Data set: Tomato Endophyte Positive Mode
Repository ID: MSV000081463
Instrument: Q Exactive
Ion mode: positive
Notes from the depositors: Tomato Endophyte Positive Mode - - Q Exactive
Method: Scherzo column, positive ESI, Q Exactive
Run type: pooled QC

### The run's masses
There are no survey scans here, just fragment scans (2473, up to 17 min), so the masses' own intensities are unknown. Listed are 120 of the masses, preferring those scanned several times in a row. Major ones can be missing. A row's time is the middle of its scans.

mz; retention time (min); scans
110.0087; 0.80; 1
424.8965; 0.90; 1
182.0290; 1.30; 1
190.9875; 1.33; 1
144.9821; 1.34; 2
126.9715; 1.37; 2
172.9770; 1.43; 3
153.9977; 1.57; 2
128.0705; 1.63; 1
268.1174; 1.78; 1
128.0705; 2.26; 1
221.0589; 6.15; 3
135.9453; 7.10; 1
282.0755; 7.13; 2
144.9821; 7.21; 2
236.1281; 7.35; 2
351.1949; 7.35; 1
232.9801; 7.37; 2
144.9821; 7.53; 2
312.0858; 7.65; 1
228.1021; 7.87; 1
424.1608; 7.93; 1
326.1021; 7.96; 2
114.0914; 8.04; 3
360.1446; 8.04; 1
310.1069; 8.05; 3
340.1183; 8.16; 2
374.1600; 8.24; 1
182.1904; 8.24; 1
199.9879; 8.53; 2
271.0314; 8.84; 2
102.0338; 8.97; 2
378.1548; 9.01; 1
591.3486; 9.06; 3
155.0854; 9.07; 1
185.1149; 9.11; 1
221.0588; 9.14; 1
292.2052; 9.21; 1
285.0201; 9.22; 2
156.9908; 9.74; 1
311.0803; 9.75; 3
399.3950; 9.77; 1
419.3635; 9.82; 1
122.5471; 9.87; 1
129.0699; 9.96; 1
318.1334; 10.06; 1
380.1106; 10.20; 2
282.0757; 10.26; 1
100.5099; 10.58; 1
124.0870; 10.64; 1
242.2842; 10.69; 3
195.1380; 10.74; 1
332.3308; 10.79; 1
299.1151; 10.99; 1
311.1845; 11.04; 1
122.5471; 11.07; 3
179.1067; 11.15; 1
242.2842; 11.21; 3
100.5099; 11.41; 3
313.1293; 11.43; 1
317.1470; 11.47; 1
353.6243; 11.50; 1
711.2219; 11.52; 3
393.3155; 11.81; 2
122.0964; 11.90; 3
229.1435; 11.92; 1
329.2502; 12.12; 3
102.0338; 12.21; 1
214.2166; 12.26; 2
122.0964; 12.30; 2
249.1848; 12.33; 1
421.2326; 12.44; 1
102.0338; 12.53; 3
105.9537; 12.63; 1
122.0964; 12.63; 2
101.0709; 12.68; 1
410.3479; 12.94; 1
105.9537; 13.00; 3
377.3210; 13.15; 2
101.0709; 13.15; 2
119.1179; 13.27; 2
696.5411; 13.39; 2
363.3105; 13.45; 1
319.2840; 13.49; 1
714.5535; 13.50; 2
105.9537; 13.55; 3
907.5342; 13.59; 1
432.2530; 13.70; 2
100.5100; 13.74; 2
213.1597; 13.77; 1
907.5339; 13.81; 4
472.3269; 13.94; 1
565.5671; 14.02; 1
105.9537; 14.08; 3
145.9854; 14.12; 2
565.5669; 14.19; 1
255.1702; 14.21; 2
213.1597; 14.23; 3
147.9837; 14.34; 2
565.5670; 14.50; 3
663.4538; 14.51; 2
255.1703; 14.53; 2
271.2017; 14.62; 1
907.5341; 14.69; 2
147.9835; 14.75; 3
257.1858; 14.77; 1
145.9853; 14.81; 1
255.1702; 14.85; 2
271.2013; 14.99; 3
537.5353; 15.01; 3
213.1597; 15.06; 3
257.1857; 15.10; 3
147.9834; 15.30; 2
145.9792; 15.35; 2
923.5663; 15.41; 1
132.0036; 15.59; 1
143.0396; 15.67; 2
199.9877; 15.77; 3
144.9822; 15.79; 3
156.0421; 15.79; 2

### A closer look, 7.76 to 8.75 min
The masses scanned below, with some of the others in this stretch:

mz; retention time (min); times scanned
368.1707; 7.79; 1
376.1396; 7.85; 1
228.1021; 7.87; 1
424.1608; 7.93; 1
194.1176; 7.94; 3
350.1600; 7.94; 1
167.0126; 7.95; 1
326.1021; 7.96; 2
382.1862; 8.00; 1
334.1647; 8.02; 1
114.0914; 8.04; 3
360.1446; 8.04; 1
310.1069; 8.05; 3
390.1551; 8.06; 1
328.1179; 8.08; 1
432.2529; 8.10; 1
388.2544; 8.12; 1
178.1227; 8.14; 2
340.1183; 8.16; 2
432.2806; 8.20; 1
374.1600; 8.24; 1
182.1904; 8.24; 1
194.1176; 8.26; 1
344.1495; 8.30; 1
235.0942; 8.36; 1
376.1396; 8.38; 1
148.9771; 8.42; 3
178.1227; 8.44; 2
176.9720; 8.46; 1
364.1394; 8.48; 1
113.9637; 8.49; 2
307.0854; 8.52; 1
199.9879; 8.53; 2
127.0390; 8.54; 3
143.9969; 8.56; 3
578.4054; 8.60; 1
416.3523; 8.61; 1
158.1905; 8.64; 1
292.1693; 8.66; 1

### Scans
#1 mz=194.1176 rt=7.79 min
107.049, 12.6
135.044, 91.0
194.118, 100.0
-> The ion is C11H16NO2+.

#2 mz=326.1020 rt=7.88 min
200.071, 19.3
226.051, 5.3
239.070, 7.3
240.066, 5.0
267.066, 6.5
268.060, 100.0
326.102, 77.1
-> Ion formula probably C18H16NO5+.
Possible structures for C18H15NO5 [M+H]+ (probability): enterocarpam I, COc1cccc2c1c(OC)c1c3c(cc(O)c(OC)c32)C(O)=N1: 22% | 2-[3-methoxy-4-(oxetan-3-yloxy)phenyl]isoindole-1,3-dione, COc1cc(N2C(=O)c3ccccc3C2=O)ccc1OC1COC1: 3% | other: 75%

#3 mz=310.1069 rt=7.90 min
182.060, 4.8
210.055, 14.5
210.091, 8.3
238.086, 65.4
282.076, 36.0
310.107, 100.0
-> Ion formula probably C18H16NO4+.

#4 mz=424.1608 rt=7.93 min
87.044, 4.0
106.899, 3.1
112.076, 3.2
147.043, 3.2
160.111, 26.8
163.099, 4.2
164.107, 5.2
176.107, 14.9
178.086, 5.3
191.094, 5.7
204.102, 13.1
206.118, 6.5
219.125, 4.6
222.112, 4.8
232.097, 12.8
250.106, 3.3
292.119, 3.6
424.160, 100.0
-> Losses from the precursor: C5H8O4 to 292.119. Candidate ion formulas, none certain: C20H26NO9+ 0.83. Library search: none.

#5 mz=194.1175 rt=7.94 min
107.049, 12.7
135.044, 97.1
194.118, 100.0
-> The ion is C11H16NO2+.

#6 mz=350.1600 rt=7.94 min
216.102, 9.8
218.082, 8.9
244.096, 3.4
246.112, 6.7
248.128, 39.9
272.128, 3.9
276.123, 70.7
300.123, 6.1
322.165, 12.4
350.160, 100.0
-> The ion is C18H24NO6+.

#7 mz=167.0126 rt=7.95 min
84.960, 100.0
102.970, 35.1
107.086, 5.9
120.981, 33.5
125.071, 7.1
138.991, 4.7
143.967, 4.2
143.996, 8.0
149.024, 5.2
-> Likely inorganic or metal-containing ion.

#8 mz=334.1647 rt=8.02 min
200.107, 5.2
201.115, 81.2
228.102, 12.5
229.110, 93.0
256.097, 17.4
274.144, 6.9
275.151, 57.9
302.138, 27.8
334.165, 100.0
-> Ion formula probably C18H24NO5+.

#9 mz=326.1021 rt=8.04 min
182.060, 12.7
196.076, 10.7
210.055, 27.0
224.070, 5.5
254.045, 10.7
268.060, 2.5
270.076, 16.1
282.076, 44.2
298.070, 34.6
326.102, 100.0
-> The ion is C18H16NO5+.

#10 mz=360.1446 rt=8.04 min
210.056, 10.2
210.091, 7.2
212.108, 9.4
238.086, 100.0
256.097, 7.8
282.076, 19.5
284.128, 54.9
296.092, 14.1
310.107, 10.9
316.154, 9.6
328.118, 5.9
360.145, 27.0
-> Likely formula C19H21NO6 ([M+H]+, ion C19H22NO6+).

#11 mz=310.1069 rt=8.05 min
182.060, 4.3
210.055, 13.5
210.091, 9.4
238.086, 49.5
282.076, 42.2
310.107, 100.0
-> Losses from the precursor: C2H4 to 282.076. Ion formula probably C18H16NO4+.

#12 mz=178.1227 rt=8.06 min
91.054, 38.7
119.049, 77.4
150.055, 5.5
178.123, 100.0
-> The ion is C11H16NO+.
Possible structures for C11H16NO [M]+ (probability): [(E)-2-(4-hydroxyphenyl)ethenyl]-trimethylazanium, C[N+](C)(C)C=Cc1ccc(O)cc1: 12% | trimethyl(phenacyl)azanium, C[N+](C)(C)CC(=O)c1ccccc1: 10% | trimethyl-(4-methylbenzoyl)azanium, Cc1ccc(C(=O)[N+](C)(C)C)cc1: 6% | (2-formylphenyl)methyl-trimethylazanium, C[N+](C)(C)Cc1ccccc1C=O: 5% | other: 67%

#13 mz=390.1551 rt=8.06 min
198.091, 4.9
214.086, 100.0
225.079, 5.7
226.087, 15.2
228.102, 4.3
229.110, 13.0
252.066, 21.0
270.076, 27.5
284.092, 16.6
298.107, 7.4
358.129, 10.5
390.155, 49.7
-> The ion is C20H24NO7+.

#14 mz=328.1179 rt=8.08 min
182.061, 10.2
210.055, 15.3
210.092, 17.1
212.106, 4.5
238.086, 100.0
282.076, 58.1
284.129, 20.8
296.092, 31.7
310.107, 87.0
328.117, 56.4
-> Likely formula C18H17NO5 ([M+H]+, ion C18H18NO5+).

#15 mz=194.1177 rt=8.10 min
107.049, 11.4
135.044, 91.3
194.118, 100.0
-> The ion is C11H16NO2+.

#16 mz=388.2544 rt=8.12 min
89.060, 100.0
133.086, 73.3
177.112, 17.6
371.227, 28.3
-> Octaethylene glycol, OCCOCCOCCOCCOCCOCCOCCOCCO; C16H34O9, [M+NH4]+. No standard was run. Likely class: Organooxygen compounds.
Possible structures for C16H34O9 [M+NH4]+ (probability): Octaethylene glycol, OCCOCCOCCOCCOCCOCCOCCOCCO: 90% | other: 10%

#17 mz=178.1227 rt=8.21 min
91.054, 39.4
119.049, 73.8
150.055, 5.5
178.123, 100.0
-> The ion is C11H16NO+.
Possible structures for C11H16NO [M]+ (probability): [(E)-2-(4-hydroxyphenyl)ethenyl]-trimethylazanium, C[N+](C)(C)C=Cc1ccc(O)cc1: 12% | trimethyl(phenacyl)azanium, C[N+](C)(C)CC(=O)c1ccccc1: 10% | trimethyl-(4-methylbenzoyl)azanium, Cc1ccc(C(=O)[N+](C)(C)C)cc1: 6% | (2-formylphenyl)methyl-trimethylazanium, C[N+](C)(C)Cc1ccccc1C=O: 5% | other: 67%

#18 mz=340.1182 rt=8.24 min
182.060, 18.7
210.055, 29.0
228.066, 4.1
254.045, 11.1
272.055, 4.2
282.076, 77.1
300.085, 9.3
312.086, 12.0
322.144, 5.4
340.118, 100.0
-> Ion formula probably C19H18NO5+.

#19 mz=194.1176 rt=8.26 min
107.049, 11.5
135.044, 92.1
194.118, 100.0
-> The ion is C11H16NO2+.

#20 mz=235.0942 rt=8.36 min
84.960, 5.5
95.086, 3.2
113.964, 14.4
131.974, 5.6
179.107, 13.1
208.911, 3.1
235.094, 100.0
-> Ion formula probably C11H16NaO4+. Another ion of the same compound would help confirm this.

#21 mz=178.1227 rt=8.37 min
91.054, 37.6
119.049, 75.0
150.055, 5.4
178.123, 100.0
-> The ion is C11H16NO+.
Possible structures for C11H16NO [M]+ (probability): [(E)-2-(4-hydroxyphenyl)ethenyl]-trimethylazanium, C[N+](C)(C)C=Cc1ccc(O)cc1: 12% | trimethyl(phenacyl)azanium, C[N+](C)(C)CC(=O)c1ccccc1: 10% | trimethyl-(4-methylbenzoyl)azanium, Cc1ccc(C(=O)[N+](C)(C)C)cc1: 6% | (2-formylphenyl)methyl-trimethylazanium, C[N+](C)(C)Cc1ccccc1C=O: 5% | other: 67%

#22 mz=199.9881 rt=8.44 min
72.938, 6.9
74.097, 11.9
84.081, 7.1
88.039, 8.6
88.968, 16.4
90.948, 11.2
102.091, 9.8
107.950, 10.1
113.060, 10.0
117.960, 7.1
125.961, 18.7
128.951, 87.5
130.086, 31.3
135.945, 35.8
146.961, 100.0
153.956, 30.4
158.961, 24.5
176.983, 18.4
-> Likely inorganic or metal-containing ion.

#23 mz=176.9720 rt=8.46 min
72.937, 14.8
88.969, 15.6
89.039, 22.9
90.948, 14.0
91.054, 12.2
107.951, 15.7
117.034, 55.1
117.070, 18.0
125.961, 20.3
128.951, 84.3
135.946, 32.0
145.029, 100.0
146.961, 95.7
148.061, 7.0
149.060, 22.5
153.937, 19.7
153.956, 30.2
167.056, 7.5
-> Reads as iron adduct ion (FeC4H6N2ONa+).

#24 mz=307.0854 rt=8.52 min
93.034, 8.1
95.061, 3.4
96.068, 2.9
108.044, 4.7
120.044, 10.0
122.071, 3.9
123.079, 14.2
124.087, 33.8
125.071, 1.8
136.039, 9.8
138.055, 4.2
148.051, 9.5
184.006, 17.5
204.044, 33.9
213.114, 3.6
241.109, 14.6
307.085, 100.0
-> [M+H]+ of C13H14N4O3S, probably Cc1cc(C)nc(NS(=O)(=O)c2ccc(NC=O)cc2)n1. Likely class: Benzene and substituted derivatives.
Possible structures for C13H14N4O3S [M+H]+ (probability): Cc1cc(C)nc(NS(=O)(=O)c2ccc(NC=O)cc2)n1: 73% | other: 27%

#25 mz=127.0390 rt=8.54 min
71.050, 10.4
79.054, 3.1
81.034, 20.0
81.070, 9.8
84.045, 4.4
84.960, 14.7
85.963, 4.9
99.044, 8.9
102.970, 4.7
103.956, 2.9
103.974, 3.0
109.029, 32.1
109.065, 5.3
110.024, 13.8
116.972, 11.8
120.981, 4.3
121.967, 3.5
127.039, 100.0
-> Losses from the precursor: H2O to 109.029, CO to 99.044, CH2O2 to 81.034. The ion is C6H7O3+. This scan alone may not settle the call.

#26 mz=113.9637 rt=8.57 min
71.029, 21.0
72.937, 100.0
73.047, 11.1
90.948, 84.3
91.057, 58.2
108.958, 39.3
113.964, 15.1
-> Reads as iron adduct ion (FeC2H4NO+).

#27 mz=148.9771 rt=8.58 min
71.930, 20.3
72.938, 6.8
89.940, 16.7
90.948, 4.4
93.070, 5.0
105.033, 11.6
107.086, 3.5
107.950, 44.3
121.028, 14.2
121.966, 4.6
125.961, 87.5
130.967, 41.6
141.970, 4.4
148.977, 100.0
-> Reads as iron adduct ion (FeC2H7NO3+).

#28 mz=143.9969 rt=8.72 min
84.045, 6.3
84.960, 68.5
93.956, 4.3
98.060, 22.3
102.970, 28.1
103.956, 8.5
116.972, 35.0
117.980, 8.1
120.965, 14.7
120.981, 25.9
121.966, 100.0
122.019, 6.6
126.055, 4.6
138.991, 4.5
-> Likely inorganic or metal-containing ion.

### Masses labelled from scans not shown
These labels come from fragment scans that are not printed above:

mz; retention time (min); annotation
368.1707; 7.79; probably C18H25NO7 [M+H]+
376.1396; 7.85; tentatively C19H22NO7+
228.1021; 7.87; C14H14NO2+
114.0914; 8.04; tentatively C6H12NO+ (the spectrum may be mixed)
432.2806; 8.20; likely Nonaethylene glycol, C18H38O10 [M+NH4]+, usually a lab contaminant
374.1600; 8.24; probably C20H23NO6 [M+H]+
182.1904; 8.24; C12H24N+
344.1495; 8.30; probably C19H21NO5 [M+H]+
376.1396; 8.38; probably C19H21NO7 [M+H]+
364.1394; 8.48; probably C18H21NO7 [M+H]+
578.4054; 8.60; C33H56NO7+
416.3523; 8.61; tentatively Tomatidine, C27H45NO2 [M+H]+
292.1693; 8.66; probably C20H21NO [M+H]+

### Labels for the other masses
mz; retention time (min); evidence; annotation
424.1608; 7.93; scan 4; unknown
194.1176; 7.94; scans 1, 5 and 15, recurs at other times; C11H16NO2+ (perhaps background, or a peak's tail)
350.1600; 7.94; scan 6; C18H24NO6+
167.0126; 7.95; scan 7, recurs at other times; probably an inorganic or metal-containing ion (perhaps background, or a peak's tail)
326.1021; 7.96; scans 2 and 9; tentatively C18H16NO5+
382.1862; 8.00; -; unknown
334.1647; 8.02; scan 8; tentatively C18H24NO5+
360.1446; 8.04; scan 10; probably C19H21NO6 [M+H]+
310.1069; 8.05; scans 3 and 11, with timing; probably [M+H-H2O]+ of the molecule that gives 328.1179 (C18H17NO5)
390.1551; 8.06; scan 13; C20H24NO7+
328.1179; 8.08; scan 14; probably C18H17NO5 [M+H]+
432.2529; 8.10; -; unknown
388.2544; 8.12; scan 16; Octaethylene glycol, C16H34O9 [M+NH4]+, usually a lab contaminant
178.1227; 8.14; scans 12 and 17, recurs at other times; C11H16NO+ (perhaps background, or a peak's tail)
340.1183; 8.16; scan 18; tentatively C19H18NO5+
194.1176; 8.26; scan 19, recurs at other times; C11H16NO2+ (perhaps background, or a peak's tail)
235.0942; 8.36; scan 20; tentatively C11H16NaO4+
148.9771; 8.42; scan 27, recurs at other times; probably an iron adduct ion (perhaps background, or a peak's tail)
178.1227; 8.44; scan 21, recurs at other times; C11H16NO+ (perhaps background, or a peak's tail)
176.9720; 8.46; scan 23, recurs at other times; probably an iron adduct ion (perhaps background, or a peak's tail)
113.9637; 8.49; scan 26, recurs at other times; probably an iron adduct ion (perhaps background, or a peak's tail)
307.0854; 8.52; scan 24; likely Cc1cc(C)nc(NS(=O)(=O)c2ccc(NC=O)cc2)n1, C13H14N4O3S [M+H]+
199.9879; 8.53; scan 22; probably an inorganic or metal-containing ion
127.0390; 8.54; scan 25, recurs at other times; probably C6H7O3+ (perhaps background, or a peak's tail)
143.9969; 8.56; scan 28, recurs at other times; probably an inorganic or metal-containing ion (perhaps background, or a peak's tail)
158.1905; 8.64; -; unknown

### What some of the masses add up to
- At 8.08 min, 2 masses probably come from one molecule, C18H17NO5: 328.1179 [M+H]+ and 310.1069 [M+H-H2O]+.